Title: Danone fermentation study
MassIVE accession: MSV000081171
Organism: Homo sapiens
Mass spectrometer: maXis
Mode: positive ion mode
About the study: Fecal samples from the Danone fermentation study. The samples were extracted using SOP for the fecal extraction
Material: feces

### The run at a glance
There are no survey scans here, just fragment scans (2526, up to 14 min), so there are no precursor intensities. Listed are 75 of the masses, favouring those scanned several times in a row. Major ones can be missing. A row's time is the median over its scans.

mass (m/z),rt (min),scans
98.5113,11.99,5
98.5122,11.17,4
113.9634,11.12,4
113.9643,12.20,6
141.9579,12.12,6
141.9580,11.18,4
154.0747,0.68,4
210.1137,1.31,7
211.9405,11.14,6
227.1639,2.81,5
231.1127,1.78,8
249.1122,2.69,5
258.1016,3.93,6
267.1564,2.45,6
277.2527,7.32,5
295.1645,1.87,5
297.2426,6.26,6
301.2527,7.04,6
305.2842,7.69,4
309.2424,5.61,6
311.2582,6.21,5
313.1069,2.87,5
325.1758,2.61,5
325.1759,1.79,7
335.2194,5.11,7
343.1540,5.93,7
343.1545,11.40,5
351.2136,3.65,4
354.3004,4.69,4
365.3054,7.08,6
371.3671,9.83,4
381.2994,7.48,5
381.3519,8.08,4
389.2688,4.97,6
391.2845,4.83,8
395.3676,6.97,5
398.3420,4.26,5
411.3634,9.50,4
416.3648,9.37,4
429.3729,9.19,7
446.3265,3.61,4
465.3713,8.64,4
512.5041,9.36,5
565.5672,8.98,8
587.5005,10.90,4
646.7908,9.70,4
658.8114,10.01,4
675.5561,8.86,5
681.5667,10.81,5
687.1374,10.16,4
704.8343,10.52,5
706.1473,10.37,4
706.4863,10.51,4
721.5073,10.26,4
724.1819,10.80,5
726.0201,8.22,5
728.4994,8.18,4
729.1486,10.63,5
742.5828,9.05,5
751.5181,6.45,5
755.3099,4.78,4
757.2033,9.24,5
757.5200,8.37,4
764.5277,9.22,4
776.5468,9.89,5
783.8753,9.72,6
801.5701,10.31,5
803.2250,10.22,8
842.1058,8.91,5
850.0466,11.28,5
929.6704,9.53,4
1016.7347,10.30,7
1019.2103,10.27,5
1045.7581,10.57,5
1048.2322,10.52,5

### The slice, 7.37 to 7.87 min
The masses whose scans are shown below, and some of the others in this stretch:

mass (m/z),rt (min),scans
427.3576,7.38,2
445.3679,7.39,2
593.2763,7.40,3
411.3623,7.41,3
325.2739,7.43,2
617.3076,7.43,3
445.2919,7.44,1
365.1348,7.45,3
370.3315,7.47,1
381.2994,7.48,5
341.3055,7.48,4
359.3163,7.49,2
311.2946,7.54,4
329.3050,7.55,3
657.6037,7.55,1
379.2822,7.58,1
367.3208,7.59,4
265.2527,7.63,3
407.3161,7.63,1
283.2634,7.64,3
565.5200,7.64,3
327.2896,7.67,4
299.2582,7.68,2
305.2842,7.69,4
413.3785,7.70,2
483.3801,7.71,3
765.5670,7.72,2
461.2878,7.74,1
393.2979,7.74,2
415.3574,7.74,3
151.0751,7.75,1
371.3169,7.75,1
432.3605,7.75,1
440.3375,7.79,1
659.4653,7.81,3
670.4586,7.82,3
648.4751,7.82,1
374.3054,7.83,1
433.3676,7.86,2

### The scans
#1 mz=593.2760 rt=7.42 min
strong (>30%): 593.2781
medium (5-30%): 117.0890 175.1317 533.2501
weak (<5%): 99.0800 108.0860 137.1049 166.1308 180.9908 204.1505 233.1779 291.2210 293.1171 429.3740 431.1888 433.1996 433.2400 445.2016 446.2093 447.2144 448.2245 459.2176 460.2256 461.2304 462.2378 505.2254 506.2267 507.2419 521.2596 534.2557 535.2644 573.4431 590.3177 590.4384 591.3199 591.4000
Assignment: Best ion formula, uncertain: C35H37N4O5+. Likely class: Tetrapyrroles and derivatives.
Fragment ions:
  593.2781: C35H37N4O5+ (precursor)
  507.2419: C33H33NO4+•
  505.2254: C31H29N4O3+
  462.2378: C27H32N3O4+
  460.2256: C32H30NO2+
  431.1888: C30H25NO2+•
  293.1171: C19H17O3+
  233.1779: C15H23NO+•
  204.1505: C14H20O+•
  99.0800: C6H11O+

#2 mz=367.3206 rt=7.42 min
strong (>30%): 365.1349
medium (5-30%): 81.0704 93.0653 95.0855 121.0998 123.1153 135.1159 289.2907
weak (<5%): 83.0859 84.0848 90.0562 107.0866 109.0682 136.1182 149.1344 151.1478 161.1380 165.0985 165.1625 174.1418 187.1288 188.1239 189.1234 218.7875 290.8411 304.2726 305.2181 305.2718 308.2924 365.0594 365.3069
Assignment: Low-mass fragments fit 135.1159 C10H15+, 95.0855 C7H11+, 81.0704 C6H9+.

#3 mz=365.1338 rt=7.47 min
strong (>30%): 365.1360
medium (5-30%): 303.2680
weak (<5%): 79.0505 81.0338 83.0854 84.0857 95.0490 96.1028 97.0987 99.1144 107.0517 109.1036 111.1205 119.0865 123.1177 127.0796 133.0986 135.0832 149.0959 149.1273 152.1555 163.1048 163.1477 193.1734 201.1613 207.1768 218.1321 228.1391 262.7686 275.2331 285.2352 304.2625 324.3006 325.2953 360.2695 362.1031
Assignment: Best ion formula, uncertain: C20H22NaO5+. This scan alone may not settle the call.

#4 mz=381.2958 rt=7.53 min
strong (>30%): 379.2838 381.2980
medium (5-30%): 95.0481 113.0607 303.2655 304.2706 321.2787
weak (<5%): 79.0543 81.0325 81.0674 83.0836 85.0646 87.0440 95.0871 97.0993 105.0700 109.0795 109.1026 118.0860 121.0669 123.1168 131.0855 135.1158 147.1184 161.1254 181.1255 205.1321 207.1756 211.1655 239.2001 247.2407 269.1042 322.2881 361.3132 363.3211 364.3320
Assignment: Best ion formula, uncertain: C21H42NaO4+. This scan alone may not settle the call.

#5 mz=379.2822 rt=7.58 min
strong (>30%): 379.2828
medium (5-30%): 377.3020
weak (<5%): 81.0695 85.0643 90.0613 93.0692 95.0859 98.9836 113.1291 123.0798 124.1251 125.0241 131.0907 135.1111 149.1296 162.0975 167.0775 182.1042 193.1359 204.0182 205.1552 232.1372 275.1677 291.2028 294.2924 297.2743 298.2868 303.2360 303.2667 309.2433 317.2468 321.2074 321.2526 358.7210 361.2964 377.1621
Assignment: Low-mass fragments fit 95.0859 C7H11+, 93.0692 C7H9+, 81.0695 C6H9+.

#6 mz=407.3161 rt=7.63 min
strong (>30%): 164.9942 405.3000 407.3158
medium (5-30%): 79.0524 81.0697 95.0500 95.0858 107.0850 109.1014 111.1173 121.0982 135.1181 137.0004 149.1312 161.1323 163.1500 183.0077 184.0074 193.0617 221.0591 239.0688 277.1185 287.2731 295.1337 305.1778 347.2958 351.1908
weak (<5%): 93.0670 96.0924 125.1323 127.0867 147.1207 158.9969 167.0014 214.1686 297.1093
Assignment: Best ion formula, uncertain: C25H43O4+.

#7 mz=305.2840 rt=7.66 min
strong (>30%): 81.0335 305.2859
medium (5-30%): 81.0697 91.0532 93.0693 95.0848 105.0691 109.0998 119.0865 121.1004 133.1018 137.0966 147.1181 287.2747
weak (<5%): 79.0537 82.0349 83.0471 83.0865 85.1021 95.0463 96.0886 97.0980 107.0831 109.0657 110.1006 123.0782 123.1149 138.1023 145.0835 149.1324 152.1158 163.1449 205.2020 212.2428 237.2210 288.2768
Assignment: Tentative formulas, best first: C21H37O+ 0.93. Under C21H37O+: fragments: 237.2210 C16H29O+, 149.1324 C11H17+, 137.0966 C9H13O+, 133.1018 C10H13+, 121.1004 C9H13+, 105.0691 C8H9+, 95.0848 C7H11+, 93.0693 C7H9+, 91.0532 C7H7+, 81.0697 C6H9+, 81.0335 C5H5O+, 79.0537 C6H7+.

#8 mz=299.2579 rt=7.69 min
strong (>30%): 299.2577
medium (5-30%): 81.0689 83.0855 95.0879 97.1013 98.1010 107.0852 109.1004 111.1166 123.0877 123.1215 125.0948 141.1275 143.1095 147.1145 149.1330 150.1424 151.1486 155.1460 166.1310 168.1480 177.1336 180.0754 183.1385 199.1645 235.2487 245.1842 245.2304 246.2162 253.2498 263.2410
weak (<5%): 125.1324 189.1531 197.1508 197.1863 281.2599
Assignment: Ion formula C18H35O3+; adduct and structure open.

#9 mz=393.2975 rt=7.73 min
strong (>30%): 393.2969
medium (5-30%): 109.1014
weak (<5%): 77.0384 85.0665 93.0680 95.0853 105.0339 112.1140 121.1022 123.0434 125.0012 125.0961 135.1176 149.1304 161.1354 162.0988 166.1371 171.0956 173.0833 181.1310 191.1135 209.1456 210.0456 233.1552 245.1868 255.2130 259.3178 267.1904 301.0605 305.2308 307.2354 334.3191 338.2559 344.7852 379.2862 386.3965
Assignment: Best ion formula, uncertain: C24H41O4+. This scan alone may not settle the call.

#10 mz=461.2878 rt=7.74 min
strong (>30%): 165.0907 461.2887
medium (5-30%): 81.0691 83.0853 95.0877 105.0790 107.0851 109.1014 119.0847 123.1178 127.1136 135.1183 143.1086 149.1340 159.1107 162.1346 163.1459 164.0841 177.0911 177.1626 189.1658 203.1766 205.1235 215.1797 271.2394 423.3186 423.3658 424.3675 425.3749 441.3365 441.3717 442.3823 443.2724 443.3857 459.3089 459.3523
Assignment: Best ion formula, uncertain: C25H42NaO6+.

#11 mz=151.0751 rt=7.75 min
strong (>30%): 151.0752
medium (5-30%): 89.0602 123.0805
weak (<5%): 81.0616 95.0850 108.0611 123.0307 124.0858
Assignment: Ion formula C9H11O2+; adduct and structure open.

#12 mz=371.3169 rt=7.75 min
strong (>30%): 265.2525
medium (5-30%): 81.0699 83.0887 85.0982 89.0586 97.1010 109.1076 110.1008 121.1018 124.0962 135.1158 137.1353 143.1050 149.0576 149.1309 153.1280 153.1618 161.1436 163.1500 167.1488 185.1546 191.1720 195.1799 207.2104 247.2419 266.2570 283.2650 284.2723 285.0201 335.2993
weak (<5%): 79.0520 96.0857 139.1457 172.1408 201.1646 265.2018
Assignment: Ion formula C22H43O4+; adduct and structure open. This scan alone may not settle the call.
Fragment ions:
  265.2525: C18H33O+
  207.2104: C15H27+
  201.1646: C15H21+
  153.1280: C10H17O+
  135.1158: C10H15+
  121.1018: C9H13+
  97.1010: C7H13+
  81.0699: C6H9+

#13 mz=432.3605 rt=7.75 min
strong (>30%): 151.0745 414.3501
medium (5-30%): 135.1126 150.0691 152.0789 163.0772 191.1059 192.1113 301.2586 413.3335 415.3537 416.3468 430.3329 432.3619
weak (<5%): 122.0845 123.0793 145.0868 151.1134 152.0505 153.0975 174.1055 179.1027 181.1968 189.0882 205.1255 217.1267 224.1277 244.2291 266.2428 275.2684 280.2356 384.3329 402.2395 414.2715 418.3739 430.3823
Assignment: Tentative formulas, best first: C24H51NO3P+ 0.36. Losses from the precursor: H2O to 414.3501. Low-mass fragments fit 135.1126 C5H15N2O2+.

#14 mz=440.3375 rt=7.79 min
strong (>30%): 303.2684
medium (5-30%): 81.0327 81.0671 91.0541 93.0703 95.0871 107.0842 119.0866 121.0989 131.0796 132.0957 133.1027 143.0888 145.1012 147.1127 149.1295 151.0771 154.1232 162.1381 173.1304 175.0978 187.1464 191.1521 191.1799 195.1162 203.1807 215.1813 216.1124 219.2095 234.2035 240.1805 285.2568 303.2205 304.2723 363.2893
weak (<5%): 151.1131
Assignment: Best ion formula, uncertain: C25H46NO5+.
Fragment ions:
  363.2893: C23H39O3+
  303.2684: C21H35O+
  219.2095: C16H27+
  195.1162: C15H15+
  191.1799: C14H23+
  154.1232: C9H16NO+
  145.1012: C11H13+
  93.0703: C7H9+
  91.0541: C7H7+
  81.0327: C5H5O+

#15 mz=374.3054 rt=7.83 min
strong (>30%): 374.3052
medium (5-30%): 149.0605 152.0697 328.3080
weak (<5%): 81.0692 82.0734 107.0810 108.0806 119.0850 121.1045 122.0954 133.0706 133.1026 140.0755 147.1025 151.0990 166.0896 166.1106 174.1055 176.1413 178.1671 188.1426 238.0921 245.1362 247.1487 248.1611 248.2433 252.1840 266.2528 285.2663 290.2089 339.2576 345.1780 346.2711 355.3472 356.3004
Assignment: Likely formula C24H39NO2 ([M+H]+, ion C24H40NO2+).

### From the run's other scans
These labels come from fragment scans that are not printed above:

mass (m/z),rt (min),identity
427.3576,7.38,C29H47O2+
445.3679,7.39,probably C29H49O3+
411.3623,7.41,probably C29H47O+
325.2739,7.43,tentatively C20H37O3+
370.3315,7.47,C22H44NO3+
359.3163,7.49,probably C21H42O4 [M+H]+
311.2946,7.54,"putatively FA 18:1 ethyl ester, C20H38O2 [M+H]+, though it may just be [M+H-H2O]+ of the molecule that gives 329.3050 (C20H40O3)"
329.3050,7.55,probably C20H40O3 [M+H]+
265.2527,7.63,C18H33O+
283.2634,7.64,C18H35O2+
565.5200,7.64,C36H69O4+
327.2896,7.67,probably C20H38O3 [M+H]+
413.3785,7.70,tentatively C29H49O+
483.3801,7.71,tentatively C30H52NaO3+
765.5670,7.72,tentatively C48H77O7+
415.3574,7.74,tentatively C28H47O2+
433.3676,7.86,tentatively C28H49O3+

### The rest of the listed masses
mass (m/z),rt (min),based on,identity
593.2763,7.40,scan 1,tentatively C35H37N4O5+
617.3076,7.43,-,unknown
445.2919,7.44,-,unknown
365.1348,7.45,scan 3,tentatively C20H22NaO5+
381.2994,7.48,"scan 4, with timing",probably [M+Na]+ of the molecule that gives 359.3163 (C21H42O4)
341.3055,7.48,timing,probably [M+H-H2O]+ of the molecule that gives 359.3163 (C21H42O4)
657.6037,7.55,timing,probably [2M+H]+ of the molecule that gives 329.3050 (C20H40O3)
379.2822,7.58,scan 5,unknown
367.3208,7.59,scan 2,unknown
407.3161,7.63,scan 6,tentatively C25H43O4+
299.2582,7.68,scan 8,probably C18H35O3+
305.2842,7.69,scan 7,unknown
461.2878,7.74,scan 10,tentatively C25H42NaO6+
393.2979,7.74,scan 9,tentatively C24H41O4+
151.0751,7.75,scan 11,probably C9H11O2+
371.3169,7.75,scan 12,probably C22H43O4+
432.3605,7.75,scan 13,unknown
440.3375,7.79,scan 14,tentatively C25H46NO5+
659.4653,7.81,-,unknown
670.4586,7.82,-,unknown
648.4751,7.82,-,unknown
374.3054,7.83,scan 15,probably C24H39NO2 [M+H]+

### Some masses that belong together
- At 7.49 min, 3 masses probably come from one molecule, C21H42O4: 359.3163 [M+H]+, 381.2994 [M+Na]+ and 341.3055 [M+H-H2O]+.
- At 7.55 min, 2 masses probably come from one molecule, C20H40O3: 329.3050 [M+H]+ and 657.6037 [2M+H]+.